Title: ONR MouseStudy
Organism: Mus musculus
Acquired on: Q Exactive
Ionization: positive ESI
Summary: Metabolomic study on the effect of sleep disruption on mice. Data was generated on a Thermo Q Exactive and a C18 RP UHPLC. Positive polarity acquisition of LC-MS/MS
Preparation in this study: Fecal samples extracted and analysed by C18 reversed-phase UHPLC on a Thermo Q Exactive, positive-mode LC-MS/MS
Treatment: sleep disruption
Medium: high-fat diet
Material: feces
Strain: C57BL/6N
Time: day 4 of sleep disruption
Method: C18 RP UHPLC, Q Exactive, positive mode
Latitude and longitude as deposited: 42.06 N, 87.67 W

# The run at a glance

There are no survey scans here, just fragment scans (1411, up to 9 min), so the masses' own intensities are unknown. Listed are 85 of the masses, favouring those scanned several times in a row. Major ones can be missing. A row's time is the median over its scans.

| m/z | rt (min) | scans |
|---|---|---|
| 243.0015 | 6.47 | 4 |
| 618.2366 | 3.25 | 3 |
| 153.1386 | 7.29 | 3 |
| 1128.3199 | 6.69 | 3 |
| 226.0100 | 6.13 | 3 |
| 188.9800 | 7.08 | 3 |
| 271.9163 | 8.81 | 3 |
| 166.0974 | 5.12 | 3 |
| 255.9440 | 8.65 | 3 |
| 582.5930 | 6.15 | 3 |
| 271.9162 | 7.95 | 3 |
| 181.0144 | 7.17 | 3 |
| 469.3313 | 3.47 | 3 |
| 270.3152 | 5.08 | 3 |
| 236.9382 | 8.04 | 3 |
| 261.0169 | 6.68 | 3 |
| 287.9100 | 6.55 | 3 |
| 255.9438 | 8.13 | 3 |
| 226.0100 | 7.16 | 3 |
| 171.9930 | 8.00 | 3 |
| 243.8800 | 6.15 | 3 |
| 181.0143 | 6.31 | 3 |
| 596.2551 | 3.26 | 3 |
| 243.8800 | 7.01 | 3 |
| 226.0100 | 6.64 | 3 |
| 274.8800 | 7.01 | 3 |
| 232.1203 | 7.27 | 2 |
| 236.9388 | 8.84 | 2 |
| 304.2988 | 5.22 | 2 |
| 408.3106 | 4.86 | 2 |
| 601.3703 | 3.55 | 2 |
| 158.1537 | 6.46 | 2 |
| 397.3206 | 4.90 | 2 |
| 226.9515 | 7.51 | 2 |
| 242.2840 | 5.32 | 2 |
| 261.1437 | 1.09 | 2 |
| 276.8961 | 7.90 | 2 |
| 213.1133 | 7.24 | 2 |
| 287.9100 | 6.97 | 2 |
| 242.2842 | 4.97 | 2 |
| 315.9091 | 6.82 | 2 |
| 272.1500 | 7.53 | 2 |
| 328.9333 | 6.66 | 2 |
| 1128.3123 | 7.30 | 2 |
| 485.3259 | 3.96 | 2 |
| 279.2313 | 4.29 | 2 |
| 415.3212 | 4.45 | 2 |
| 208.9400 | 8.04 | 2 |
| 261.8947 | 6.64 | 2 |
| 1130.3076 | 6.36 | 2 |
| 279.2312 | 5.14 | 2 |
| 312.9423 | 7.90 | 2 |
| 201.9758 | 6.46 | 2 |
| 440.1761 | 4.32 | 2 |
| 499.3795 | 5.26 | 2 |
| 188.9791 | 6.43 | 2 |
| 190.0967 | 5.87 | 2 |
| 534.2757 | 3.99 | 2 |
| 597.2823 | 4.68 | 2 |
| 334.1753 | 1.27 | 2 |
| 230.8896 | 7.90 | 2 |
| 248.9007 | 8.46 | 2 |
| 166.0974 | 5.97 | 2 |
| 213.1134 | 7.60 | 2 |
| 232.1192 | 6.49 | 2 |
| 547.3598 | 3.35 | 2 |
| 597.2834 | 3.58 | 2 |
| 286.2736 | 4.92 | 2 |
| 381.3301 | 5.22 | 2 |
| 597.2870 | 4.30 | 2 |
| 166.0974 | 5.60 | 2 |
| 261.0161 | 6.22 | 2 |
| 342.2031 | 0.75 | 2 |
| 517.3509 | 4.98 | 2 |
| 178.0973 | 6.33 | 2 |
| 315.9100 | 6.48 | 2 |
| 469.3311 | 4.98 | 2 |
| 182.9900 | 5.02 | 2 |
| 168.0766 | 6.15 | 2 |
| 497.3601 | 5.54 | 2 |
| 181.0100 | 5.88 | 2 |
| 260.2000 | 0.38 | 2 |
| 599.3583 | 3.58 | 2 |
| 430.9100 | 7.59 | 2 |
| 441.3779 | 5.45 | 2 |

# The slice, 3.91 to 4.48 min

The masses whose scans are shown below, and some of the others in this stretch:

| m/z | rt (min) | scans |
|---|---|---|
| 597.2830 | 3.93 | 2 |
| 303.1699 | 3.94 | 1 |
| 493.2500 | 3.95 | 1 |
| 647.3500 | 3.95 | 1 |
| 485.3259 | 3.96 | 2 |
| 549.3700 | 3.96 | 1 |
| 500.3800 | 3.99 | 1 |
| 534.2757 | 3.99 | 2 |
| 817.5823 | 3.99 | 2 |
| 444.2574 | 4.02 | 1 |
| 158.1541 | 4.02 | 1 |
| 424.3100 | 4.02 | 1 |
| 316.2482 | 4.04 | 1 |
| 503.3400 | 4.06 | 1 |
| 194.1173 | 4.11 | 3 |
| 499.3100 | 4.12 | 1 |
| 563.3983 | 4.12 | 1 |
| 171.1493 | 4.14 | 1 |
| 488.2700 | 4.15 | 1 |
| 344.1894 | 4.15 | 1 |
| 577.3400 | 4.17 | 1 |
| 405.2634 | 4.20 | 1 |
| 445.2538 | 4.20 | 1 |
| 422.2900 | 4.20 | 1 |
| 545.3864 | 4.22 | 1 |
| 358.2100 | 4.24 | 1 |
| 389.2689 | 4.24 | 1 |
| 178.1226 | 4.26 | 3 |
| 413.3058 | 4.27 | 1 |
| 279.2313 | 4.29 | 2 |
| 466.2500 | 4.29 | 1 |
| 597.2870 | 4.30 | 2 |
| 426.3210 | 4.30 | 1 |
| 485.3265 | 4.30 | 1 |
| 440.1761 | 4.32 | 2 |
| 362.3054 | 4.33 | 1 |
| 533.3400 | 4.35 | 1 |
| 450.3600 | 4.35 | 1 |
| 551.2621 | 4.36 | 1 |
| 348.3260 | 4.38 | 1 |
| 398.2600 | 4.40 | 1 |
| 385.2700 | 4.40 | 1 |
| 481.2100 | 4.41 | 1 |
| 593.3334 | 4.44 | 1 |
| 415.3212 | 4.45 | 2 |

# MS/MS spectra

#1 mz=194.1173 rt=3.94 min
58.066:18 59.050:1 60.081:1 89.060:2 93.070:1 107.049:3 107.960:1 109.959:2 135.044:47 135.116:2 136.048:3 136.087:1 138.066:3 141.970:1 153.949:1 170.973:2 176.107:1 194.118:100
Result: Likely formula C11H16NO2 ([M]+, ion C11H16NO2+).
Possible structures for C11H16NO2 [M]+ (probability):
(4-carboxyphenyl)methyl-trimethylazanium, C[N+](C)(C)Cc1ccc(C(=O)O)cc1: 0.56
(3-carboxyphenyl)methyl-trimethylazanium, C[N+](C)(C)Cc1cccc(C(=O)O)c1: 0.06
something else: 0.38

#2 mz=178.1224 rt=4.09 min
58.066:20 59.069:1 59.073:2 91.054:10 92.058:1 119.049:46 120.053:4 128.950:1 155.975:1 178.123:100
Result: Composition C11H16NO+; not identified further. Likely class: Benzene and substituted derivatives.
Possible structures for C11H16NO [M]+ (probability):
(3-formylphenyl)methyl-trimethylazanium, C[N+](C)(C)Cc1cccc(C=O)c1: 0.34
(2-formylphenyl)methyl-trimethylazanium, C[N+](C)(C)Cc1ccccc1C=O: 0.27
trimethyl(phenacyl)azanium, C[N+](C)(C)CC(=O)c1ccccc1: 0.16
(4-formylphenyl)methyl-trimethylazanium, C[N+](C)(C)Cc1ccc(C=O)cc1: 0.04
something else: 0.19

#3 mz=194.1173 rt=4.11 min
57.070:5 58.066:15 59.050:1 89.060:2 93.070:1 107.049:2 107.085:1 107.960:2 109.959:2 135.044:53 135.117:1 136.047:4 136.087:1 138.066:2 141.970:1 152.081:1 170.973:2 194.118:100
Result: Likely formula C11H16NO2 ([M]+, ion C11H16NO2+).
Possible structures for C11H16NO2 [M]+ (probability):
(4-carboxyphenyl)methyl-trimethylazanium, C[N+](C)(C)Cc1ccc(C(=O)O)cc1: 0.56
(3-carboxyphenyl)methyl-trimethylazanium, C[N+](C)(C)Cc1cccc(C(=O)O)c1: 0.06
something else: 0.38

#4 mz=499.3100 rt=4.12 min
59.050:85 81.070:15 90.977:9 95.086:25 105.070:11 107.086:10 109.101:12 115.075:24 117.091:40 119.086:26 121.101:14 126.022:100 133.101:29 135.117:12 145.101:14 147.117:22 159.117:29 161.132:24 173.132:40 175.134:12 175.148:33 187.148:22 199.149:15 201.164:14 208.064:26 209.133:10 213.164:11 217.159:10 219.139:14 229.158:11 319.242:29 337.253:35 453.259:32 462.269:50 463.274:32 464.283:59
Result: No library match. Formula: undetermined. By mass alone: 173.132 C13H17+, 159.117 C12H15+, 133.101 C10H13+, 119.086 C9H11+, 59.050 C3H7O+.

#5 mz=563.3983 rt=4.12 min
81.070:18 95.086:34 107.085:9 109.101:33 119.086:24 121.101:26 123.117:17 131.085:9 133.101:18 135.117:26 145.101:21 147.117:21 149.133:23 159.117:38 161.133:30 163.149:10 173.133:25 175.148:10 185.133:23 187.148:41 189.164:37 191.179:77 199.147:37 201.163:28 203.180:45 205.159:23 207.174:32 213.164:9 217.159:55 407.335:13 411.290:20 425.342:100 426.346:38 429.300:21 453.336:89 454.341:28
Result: Likely formula C33H54O7 ([M+H]+, ion C33H55O7+). This scan alone may not settle the call.

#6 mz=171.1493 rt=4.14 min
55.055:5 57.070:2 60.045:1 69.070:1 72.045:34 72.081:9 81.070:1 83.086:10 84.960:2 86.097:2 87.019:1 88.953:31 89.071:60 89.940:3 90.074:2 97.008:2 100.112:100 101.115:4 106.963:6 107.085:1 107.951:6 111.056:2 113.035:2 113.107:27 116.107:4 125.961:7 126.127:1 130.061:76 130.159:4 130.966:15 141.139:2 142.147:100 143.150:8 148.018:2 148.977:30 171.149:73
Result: Likely formula C9H18N2O ([M+H]+, ion C9H19N2O+).

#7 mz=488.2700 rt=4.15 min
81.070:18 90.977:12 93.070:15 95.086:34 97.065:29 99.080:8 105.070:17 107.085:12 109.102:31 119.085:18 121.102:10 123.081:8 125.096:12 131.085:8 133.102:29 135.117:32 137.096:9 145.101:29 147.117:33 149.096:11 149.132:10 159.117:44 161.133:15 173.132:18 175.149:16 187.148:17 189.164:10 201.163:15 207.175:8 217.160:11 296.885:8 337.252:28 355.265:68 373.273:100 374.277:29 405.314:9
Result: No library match. Formula: undetermined. By mass alone: 159.117 C12H15+, 147.117 C11H15+, 135.117 C10H15+, 109.102 C8H13+, 95.086 C7H11+.

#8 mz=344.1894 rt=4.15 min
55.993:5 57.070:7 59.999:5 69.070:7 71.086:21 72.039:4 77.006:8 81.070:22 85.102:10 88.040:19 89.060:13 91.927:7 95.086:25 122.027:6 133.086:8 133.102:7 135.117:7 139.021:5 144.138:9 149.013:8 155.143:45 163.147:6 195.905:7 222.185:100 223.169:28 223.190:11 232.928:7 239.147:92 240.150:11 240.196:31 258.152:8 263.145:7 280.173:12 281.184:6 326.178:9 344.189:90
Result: Likely formula C17H29NO4S ([M+H]+, ion C17H30NO4S+).

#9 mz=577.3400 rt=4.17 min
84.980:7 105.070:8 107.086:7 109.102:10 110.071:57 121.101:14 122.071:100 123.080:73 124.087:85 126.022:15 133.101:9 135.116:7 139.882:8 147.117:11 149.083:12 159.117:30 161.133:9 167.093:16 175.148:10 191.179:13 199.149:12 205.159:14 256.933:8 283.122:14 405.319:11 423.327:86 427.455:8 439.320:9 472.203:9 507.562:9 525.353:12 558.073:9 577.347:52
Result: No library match. Formula: undetermined. By mass alone: 161.133 C12H17+, 159.117 C12H15+, 147.117 C11H15+, 121.101 C9H13+, 109.102 C8H13+.

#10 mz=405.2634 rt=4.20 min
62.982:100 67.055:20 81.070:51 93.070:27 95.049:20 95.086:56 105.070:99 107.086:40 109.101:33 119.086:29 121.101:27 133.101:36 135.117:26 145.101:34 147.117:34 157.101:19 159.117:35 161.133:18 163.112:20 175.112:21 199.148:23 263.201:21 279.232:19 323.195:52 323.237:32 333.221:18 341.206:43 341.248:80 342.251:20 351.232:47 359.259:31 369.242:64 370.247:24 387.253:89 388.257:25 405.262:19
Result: Likely formula C24H36O5 ([M+H]+, ion C24H37O5+). Likely class: Steroids and steroid derivatives.
Possible structures for C24H36O5 [M+H]+ (probability):
6,7-diketolithocholic acid, CC(CCC(=O)O)C1CCC2C3C(=O)C(=O)C4CC(O)CCC4(C)C3CCC12C: 0.05
CC(CCC(=O)O)C1CCC2C3CCC4CC(O)C(=O)C(=O)C4(C)C3CCC12C: 0.04
2beta,3beta-Dihydroxy-6-oxo-5alpha-chol-7-en-24-oic acid, CC(CCC(=O)O)C1CCC2C3=CC(=O)C4CC(O)C(O)CC4(C)C3CCC21C: 0.04
something else: 0.87

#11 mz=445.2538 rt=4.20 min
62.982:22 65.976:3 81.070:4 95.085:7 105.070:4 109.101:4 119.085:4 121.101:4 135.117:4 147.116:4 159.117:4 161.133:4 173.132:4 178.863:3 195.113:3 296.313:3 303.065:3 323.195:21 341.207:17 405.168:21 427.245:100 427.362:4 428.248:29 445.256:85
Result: Ion formula probably C24H38NaO6+. Another ion of the same compound would help confirm this.

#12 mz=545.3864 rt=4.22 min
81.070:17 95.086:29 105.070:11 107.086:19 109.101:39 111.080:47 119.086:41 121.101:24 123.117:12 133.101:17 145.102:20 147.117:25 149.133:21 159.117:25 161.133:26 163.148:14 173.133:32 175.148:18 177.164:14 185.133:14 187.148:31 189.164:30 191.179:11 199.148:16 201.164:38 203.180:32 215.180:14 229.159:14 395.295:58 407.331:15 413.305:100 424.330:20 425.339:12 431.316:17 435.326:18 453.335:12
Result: Ion formula probably C33H53O6+. Another ion of the same compound would help confirm this.

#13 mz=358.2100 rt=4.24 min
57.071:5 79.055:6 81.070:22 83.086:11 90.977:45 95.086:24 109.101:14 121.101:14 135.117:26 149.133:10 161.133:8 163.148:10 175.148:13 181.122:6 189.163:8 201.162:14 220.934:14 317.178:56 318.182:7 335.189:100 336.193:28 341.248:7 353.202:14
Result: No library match. Formula: undetermined. By mass alone: 135.117 C10H15+, 121.101 C9H13+, 109.101 C8H13+, 95.086 C7H11+, 81.070 C6H9+.

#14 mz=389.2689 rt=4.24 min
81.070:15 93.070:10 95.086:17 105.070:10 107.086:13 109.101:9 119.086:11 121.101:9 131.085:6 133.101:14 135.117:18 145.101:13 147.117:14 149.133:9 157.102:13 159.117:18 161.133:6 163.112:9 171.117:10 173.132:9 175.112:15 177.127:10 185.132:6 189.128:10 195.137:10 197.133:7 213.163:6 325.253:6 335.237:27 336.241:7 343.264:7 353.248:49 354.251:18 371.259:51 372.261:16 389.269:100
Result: Composition C24H37O4+; not identified further. Likely class: Steroids and steroid derivatives.

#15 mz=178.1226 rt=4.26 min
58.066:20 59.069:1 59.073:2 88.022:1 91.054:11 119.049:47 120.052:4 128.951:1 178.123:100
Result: Composition C11H16NO+; not identified further.
Possible structures for C11H16NO [M]+ (probability):
(3-formylphenyl)methyl-trimethylazanium, C[N+](C)(C)Cc1cccc(C=O)c1: 0.34
(2-formylphenyl)methyl-trimethylazanium, C[N+](C)(C)Cc1ccccc1C=O: 0.27
trimethyl(phenacyl)azanium, C[N+](C)(C)CC(=O)c1ccccc1: 0.16
(4-formylphenyl)methyl-trimethylazanium, C[N+](C)(C)Cc1ccc(C=O)cc1: 0.04
something else: 0.19

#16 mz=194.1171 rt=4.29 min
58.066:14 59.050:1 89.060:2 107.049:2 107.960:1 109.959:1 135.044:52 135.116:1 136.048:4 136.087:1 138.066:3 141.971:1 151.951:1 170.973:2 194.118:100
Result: Likely formula C11H16NO2 ([M]+, ion C11H16NO2+).
Possible structures for C11H16NO2 [M]+ (probability):
(4-carboxyphenyl)methyl-trimethylazanium, C[N+](C)(C)Cc1ccc(C(=O)O)cc1: 0.57
(3-carboxyphenyl)methyl-trimethylazanium, C[N+](C)(C)Cc1cccc(C(=O)O)c1: 0.06
something else: 0.37

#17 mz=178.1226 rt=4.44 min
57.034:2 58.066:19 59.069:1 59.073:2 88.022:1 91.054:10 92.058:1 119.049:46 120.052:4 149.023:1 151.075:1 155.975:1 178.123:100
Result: Composition C11H16NO+; not identified further. Likely class: Benzene and substituted derivatives.
Possible structures for C11H16NO [M]+ (probability):
(3-formylphenyl)methyl-trimethylazanium, C[N+](C)(C)Cc1cccc(C=O)c1: 0.34
(2-formylphenyl)methyl-trimethylazanium, C[N+](C)(C)Cc1ccccc1C=O: 0.27
trimethyl(phenacyl)azanium, C[N+](C)(C)CC(=O)c1ccccc1: 0.16
(4-formylphenyl)methyl-trimethylazanium, C[N+](C)(C)Cc1ccc(C=O)cc1: 0.04
something else: 0.19

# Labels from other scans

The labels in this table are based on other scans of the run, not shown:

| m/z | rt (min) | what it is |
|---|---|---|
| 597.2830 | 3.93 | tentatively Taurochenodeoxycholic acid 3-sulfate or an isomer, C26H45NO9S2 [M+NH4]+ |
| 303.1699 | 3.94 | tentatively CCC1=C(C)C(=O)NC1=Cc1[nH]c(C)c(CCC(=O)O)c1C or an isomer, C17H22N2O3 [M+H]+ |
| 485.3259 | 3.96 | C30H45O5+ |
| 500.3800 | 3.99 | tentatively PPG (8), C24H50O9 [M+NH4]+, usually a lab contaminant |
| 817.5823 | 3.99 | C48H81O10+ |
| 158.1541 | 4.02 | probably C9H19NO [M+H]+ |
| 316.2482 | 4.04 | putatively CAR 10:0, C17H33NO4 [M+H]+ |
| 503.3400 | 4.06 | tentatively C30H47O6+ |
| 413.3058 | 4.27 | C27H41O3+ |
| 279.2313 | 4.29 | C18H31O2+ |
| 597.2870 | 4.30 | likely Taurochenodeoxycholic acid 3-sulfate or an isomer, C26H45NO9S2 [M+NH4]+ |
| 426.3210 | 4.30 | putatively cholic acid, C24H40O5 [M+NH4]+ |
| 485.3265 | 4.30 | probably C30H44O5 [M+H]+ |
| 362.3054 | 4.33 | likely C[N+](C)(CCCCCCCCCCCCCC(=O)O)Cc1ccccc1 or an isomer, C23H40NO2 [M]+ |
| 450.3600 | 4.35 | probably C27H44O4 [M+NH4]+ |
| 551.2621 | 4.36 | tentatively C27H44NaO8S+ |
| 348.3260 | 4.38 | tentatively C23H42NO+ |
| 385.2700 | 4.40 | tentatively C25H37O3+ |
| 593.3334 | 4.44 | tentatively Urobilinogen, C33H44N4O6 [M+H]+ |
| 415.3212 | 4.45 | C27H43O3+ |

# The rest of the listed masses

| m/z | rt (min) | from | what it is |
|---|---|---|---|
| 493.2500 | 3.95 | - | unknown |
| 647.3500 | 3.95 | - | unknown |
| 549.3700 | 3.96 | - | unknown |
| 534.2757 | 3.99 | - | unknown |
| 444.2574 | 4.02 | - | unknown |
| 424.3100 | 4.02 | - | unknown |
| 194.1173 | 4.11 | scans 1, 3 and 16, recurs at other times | probably C11H16NO2 [M]+ (perhaps background, or a peak's tail) |
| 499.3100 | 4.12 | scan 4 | unknown |
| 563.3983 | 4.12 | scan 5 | probably C33H54O7 [M+H]+ |
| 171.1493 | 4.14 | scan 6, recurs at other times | probably C9H18N2O [M+H]+ (perhaps background, or a peak's tail) |
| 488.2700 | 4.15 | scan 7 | unknown |
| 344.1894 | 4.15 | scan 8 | probably C17H29NO4S [M+H]+ |
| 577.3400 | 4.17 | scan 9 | unknown |
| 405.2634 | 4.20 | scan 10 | probably C24H36O5 [M+H]+ |
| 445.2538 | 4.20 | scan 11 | tentatively C24H38NaO6+ |
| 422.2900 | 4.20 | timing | probably [M+NH4]+ of the molecule that gives 405.2634 (C24H36O5) |
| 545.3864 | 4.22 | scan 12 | tentatively C33H53O6+ |
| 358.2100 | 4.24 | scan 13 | unknown |
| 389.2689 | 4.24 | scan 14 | C24H37O4+ |
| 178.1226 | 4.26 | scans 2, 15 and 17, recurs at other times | C11H16NO+ (perhaps background, or a peak's tail) |
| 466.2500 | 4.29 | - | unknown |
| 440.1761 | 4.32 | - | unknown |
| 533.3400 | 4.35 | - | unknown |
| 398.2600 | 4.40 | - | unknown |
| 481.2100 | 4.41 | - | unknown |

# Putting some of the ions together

- At 4.20 min, 2 masses probably come from one molecule, C24H36O5: 405.2634 [M+H]+ and 422.2900 [M+NH4]+.